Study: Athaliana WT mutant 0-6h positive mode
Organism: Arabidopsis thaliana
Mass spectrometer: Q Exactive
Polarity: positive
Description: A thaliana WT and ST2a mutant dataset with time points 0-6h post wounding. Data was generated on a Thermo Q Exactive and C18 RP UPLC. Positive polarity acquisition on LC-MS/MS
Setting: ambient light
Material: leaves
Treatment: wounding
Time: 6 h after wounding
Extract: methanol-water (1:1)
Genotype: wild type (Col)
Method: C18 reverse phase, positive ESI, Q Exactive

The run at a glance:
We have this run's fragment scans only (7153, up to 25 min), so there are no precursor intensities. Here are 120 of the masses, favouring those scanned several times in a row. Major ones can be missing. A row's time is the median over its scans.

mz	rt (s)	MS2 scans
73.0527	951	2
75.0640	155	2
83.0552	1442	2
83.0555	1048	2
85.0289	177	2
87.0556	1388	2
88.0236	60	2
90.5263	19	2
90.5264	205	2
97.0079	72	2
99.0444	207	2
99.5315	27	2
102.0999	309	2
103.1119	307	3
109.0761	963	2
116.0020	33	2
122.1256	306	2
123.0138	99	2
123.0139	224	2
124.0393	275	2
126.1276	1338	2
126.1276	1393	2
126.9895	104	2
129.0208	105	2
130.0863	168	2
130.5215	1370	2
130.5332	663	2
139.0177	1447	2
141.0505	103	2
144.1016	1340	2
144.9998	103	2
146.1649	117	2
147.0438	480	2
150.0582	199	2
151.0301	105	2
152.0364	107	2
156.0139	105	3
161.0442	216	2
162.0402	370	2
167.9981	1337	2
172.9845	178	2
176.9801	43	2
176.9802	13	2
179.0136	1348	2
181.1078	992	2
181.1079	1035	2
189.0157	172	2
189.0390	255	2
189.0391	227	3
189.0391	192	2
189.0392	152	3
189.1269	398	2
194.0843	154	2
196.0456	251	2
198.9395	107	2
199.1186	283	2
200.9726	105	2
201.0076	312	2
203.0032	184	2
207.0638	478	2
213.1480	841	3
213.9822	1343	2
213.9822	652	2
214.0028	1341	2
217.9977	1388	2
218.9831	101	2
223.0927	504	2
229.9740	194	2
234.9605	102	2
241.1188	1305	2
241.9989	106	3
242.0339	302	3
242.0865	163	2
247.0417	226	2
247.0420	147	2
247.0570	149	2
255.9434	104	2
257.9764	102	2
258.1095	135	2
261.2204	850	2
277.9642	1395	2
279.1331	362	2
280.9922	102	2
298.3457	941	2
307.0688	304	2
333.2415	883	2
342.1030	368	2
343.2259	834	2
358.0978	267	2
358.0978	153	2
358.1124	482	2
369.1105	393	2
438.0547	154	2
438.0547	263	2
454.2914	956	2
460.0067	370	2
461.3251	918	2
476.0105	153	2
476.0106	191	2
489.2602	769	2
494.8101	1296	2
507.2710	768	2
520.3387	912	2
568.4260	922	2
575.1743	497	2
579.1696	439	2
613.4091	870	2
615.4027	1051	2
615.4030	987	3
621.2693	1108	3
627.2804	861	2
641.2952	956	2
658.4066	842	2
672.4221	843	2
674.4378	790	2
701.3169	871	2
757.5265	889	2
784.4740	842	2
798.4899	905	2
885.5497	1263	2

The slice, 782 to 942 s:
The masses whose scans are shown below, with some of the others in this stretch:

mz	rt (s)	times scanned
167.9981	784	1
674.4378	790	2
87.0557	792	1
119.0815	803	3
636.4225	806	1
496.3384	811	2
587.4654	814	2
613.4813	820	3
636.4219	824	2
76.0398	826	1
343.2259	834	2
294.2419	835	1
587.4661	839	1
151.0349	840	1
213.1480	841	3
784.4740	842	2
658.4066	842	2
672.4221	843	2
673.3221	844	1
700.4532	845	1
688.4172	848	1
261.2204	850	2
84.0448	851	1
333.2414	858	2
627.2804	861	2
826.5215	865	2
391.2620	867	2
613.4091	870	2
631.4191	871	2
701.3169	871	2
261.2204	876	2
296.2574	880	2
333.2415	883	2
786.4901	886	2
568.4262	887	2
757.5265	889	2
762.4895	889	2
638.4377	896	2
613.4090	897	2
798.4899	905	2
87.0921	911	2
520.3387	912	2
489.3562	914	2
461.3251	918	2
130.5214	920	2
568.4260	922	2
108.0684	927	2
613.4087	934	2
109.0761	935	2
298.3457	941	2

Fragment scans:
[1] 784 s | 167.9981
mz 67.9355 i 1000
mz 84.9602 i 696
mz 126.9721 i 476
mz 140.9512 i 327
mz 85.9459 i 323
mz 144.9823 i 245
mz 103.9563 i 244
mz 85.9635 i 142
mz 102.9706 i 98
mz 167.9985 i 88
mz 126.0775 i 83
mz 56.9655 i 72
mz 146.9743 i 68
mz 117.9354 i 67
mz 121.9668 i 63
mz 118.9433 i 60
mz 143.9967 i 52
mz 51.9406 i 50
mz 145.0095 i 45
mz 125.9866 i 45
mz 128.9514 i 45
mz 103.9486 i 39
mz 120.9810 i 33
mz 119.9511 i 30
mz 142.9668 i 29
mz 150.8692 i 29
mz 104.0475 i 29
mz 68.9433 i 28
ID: Reads as inorganic or metal-containing ion. Confidence 0.80.

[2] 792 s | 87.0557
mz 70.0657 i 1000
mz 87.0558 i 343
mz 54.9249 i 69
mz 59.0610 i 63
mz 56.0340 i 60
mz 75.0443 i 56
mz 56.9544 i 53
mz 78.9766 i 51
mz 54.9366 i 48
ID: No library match. No confident formula. By mass alone: 59.0610 C2H7N2+.

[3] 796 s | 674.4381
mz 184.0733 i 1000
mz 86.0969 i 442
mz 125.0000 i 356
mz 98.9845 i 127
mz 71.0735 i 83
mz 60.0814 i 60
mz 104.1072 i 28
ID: Best ion formula, uncertain: C35H65NO9P+. Confidence 0.90. Class: Glycerophospholipids.
Fragment ions:
184.0733 C5H15NO4P+
125.0000 C2H6O4P+
98.9845 H4O4P+
86.0969 C5H12N+
60.0814 C3H10N+

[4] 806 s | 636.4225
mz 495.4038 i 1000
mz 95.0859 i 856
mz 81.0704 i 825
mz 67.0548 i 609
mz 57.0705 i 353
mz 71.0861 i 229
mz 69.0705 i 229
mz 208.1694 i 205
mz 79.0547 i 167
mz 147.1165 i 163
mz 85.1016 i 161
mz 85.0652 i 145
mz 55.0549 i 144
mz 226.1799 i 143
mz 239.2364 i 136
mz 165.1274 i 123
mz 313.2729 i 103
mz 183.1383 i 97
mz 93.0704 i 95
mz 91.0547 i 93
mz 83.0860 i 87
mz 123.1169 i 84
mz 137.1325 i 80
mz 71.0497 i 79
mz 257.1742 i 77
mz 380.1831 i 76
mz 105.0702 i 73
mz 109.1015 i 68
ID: Tentatively the lipid PE 27:1;O (C32H62NO9P, [M+H]+). Confidence 0.94.
Fragment ions:
495.4038 C30H55O5+
380.1831 C16H31NO7P+
226.1799 C13H24NO2+
208.1694 C13H22NO+
183.1383 C11H19O2+
165.1274 C11H17O+
147.1165 C11H15+
137.1325 C10H17+
123.1169 C9H15+
109.1015 C8H13+
105.0702 C8H9+
95.0859 C7H11+
93.0704 C7H9+
91.0547 C7H7+
85.1016 C6H13+
85.0652 C5H9O+
83.0860 C6H11+
81.0704 C6H9+
79.0547 C6H7+
71.0861 C5H11+
71.0497 C4H7O+
69.0705 C5H9+
67.0548 C5H7+
57.0705 C4H9+
55.0549 C4H7+

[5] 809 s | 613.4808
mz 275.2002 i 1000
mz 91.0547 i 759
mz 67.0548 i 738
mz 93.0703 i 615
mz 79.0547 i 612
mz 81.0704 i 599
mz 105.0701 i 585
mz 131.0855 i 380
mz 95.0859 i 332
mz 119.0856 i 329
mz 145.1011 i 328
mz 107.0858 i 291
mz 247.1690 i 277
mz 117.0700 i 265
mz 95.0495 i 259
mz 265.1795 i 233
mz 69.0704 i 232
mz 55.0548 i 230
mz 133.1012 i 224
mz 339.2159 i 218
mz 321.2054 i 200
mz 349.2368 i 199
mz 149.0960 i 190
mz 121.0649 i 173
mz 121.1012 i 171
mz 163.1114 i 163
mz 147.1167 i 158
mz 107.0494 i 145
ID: Best ion formula, uncertain: C39H65O5+.
Fragment ions:
349.2368 C21H33O4+
275.2002 C18H27O2+
265.1795 C16H25O3+
247.1690 C16H23O2+
163.1114 C11H15O+
149.0960 C10H13O+
147.1167 C11H15+
145.1011 C11H13+
133.1012 C10H13+
131.0855 C10H11+
121.1012 C9H13+
121.0649 C8H9O+
119.0856 C9H11+
117.0700 C9H9+
107.0858 C8H11+
107.0494 C7H7O+
105.0701 C8H9+
95.0859 C7H11+
95.0495 C6H7O+
93.0703 C7H9+
91.0547 C7H7+
81.0704 C6H9+
79.0547 C6H7+
69.0704 C5H9+
67.0548 C5H7+
55.0548 C4H7+

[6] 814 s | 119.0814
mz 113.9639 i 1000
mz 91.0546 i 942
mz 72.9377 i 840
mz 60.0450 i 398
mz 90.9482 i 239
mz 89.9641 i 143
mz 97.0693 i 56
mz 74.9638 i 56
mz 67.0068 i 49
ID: Best ion formula, uncertain: C4H11N2O2+. Some main peaks are unassigned, so the spectrum may be mixed.

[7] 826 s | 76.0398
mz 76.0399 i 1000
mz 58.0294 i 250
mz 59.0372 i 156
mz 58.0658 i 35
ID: Best ion formula, uncertain: C2H6NO2+. Confidence 0.67.
Ranked candidates for C2H5NO2 [M+H]+:
N,N-dihydroxyethenamine, C=CN(O)O (0.11)
Glycine, NCC(=O)O (0.08)
Nitroethane, CC[N+](=O)[O-] (0.06)
2-hydroxyacetamide, NC(=O)CO (0.05)
Acetohydroxamic acid, CC(=O)NO (0.04)
other (0.66)
Fragment ions:
76.0399 C2H6NO2+ (precursor)
58.0294 C2H4NO+

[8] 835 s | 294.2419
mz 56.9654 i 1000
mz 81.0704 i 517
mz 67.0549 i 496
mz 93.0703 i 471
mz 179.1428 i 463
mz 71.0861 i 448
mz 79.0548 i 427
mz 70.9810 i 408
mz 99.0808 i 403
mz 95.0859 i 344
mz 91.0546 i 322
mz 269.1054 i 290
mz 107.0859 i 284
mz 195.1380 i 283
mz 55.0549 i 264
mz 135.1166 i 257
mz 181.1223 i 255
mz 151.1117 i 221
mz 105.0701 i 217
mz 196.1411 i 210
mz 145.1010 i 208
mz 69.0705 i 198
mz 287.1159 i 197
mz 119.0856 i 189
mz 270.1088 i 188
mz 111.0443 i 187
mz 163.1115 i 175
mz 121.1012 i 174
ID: Best ion formula, uncertain: C18H32NO2+. Confidence 0.78.
Fragment ions:
195.1380 C12H19O2+
181.1223 C11H17O2+
179.1428 C12H19O+
163.1115 C11H15O+
151.1117 C10H15O+
145.1010 C11H13+
135.1166 C10H15+
121.1012 C9H13+
119.0856 C9H11+
111.0443 C6H7O2+
107.0859 C8H11+
105.0701 C8H9+
99.0808 C6H11O+
95.0859 C7H11+
93.0703 C7H9+
91.0546 C7H7+
81.0704 C6H9+
79.0548 C6H7+
71.0861 C5H11+
69.0705 C5H9+
67.0549 C5H7+
55.0549 C4H7+

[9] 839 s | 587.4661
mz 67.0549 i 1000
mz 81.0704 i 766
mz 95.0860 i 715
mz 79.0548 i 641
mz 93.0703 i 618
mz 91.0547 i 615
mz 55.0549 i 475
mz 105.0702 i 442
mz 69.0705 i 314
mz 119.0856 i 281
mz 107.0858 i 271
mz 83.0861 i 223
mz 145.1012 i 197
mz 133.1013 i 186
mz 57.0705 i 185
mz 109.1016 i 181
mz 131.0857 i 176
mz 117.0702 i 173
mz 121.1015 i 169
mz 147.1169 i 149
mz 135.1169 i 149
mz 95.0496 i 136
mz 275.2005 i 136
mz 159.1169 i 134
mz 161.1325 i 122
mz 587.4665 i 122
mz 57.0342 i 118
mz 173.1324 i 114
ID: Best ion formula, uncertain: C37H63O5+.
Fragment ions:
587.4665 C37H63O5+ (precursor)
275.2005 C18H27O2+
173.1324 C13H17+
161.1325 C12H17+
159.1169 C12H15+
147.1169 C11H15+
145.1012 C11H13+
135.1169 C10H15+
133.1013 C10H13+
131.0857 C10H11+
121.1015 C9H13+
119.0856 C9H11+
117.0702 C9H9+
109.1016 C8H13+
107.0858 C8H11+
105.0702 C8H9+
95.0860 C7H11+
95.0496 C6H7O+
93.0703 C7H9+
91.0547 C7H7+
83.0861 C6H11+
81.0704 C6H9+
79.0548 C6H7+
69.0705 C5H9+
67.0549 C5H7+
57.0705 C4H9+
57.0342 C3H5O+
55.0549 C4H7+

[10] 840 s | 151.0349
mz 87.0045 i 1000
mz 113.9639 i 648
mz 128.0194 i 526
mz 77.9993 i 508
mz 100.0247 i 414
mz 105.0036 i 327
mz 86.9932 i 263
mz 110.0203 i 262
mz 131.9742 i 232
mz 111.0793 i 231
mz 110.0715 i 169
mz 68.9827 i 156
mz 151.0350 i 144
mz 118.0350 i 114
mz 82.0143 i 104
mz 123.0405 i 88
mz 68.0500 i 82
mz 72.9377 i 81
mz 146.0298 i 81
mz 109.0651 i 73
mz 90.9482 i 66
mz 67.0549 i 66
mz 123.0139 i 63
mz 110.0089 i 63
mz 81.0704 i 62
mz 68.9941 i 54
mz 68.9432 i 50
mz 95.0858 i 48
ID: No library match. No confident formula.

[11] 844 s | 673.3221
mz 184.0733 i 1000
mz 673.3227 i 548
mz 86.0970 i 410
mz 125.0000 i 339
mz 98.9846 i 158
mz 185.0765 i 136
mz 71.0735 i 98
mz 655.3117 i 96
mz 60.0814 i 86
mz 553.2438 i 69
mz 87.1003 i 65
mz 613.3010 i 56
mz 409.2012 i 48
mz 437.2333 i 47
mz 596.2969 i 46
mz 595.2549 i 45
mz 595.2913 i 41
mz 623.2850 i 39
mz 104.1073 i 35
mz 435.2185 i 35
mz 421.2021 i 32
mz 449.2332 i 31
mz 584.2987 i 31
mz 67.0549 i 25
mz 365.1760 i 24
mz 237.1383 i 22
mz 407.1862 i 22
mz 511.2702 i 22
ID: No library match. No confident formula. By mass alone: 86.0970 C5H12N+, 60.0814 C3H10N+.

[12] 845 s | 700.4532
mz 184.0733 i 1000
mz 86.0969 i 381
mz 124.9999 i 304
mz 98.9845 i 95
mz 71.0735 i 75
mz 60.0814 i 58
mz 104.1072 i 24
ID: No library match. Formula candidates: C37H67NO9P+ 0.56. The first would be C37H66NO9P as [M+H]+. Under C37H67NO9P+: assigned product ions: 184.0733 C5H15NO4P+, 124.9999 C2H6O4P+, 98.9845 H4O4P+, 86.0969 C5H12N+, 60.0814 C3H10N+.

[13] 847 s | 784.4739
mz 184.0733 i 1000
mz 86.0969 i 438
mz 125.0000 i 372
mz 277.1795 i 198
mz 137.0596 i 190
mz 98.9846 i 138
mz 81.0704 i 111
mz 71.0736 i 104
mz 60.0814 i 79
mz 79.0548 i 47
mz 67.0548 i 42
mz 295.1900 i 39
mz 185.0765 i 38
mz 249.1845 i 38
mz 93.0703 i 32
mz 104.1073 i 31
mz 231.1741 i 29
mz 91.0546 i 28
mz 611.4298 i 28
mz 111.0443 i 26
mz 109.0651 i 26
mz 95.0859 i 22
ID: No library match. No confident formula. By mass alone: 86.0969 C5H12N+, 81.0704 C6H9+, 60.0814 C3H10N+.

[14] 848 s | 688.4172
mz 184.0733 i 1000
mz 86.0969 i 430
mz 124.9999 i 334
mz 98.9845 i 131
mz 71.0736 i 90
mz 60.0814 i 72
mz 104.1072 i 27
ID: Best ion formula, uncertain: C33H64NNaO10P+. Confidence 0.65.
Fragment ions:
86.0969 C5H12N+
60.0814 C3H10N+

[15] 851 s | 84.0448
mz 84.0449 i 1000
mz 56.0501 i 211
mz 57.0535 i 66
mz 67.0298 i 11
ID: Ion C4H6NO+, likely [M+H]+ of C4H5NO; structure open. Confidence 0.70.
Fragment ions:
84.0449 C4H6NO+ (precursor)
56.0501 C3H6N+

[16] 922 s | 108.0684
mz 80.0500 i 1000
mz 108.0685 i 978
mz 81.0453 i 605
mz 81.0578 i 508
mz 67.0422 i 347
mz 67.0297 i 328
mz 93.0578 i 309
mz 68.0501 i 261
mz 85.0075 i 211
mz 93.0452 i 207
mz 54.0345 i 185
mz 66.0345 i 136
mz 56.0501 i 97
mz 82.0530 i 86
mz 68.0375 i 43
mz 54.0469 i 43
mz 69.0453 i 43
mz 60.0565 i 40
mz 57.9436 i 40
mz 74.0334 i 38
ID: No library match. No confident formula. Mass differences fit HCN to 81.0578. By mass alone: 93.0452 C5H5N2+, 81.0453 C4H5N2+, 80.0500 C5H6N+, 68.0501 C4H6N+, 67.0297 C3H3N2+, 66.0345 C4H4N+, 56.0501 C3H6N+, 54.0345 C3H4N+.

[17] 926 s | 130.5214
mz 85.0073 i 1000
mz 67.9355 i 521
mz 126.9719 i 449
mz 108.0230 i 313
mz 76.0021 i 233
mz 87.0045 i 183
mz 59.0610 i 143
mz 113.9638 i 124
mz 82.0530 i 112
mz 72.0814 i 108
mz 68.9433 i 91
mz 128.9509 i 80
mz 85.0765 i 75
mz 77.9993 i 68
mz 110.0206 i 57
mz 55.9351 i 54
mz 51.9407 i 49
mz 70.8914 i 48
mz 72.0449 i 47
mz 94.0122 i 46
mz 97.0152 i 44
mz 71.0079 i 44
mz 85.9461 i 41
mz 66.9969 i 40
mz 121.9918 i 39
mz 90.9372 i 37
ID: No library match. No confident formula.

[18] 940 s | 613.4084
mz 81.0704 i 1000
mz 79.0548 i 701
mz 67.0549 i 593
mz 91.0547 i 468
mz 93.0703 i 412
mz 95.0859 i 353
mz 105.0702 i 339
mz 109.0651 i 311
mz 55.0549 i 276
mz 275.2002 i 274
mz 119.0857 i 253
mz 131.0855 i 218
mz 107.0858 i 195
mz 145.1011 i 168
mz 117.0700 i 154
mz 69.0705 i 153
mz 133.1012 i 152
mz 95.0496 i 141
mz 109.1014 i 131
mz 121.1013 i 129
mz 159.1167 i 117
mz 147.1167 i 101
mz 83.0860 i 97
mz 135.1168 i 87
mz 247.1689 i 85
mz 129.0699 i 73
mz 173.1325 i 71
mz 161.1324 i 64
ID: Best ion formula, uncertain: C37H57O7+. Another ion of the same compound would help confirm this. Confidence 0.65.
Fragment ions:
275.2002 C18H27O2+
247.1689 C16H23O2+
173.1325 C13H17+
161.1324 C12H17+
159.1167 C12H15+
147.1167 C11H15+
145.1011 C11H13+
135.1168 C10H15+
133.1012 C10H13+
131.0855 C10H11+
129.0699 C10H9+
121.1013 C9H13+
119.0857 C9H11+
117.0700 C9H9+
109.1014 C8H13+
109.0651 C7H9O+
107.0858 C8H11+
105.0702 C8H9+
95.0859 C7H11+
95.0496 C6H7O+
93.0703 C7H9+
91.0547 C7H7+
83.0860 C6H11+
81.0704 C6H9+
79.0548 C6H7+
69.0705 C5H9+
67.0549 C5H7+
55.0549 C4H7+

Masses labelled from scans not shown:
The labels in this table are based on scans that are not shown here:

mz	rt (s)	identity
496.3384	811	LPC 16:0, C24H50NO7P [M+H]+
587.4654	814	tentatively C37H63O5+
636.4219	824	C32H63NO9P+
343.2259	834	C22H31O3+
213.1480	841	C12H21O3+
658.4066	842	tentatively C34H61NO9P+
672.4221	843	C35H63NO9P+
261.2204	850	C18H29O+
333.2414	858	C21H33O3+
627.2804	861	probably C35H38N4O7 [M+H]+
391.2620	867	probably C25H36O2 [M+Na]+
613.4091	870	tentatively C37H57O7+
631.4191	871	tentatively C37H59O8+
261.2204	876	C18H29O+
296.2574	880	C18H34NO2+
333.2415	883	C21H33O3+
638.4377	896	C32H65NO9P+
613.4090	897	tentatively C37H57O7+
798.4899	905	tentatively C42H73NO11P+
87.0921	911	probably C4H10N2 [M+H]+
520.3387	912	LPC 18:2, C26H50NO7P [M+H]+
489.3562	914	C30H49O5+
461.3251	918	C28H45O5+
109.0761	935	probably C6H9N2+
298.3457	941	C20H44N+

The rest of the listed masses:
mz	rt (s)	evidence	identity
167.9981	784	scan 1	probably an inorganic or metal-containing ion
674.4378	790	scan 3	tentatively C35H65NO9P+
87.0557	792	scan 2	unlabelled
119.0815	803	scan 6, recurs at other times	tentatively C4H11N2O2+ (the spectrum may be mixed) (perhaps background, or a peak's tail)
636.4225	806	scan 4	tentatively PE 27:1;O, C32H62NO9P [M+H]+
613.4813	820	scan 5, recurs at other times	tentatively C39H65O5+ (perhaps background, or a peak's tail)
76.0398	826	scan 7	tentatively C2H6NO2+
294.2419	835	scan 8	tentatively C18H32NO2+
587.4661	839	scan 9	tentatively C37H63O5+
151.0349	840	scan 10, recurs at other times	unlabelled (perhaps background, or a peak's tail)
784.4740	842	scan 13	unlabelled
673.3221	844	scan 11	unlabelled
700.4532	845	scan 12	unlabelled
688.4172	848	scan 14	tentatively C33H64NNaO10P+
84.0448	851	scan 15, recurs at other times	probably C4H5NO [M+H]+ (perhaps background, or a peak's tail)
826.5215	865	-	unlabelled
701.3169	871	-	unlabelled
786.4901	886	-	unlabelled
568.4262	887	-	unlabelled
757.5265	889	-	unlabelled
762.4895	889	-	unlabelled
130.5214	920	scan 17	unlabelled
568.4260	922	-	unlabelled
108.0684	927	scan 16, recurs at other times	unlabelled (perhaps background, or a peak's tail)
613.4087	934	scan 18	tentatively C37H57O7+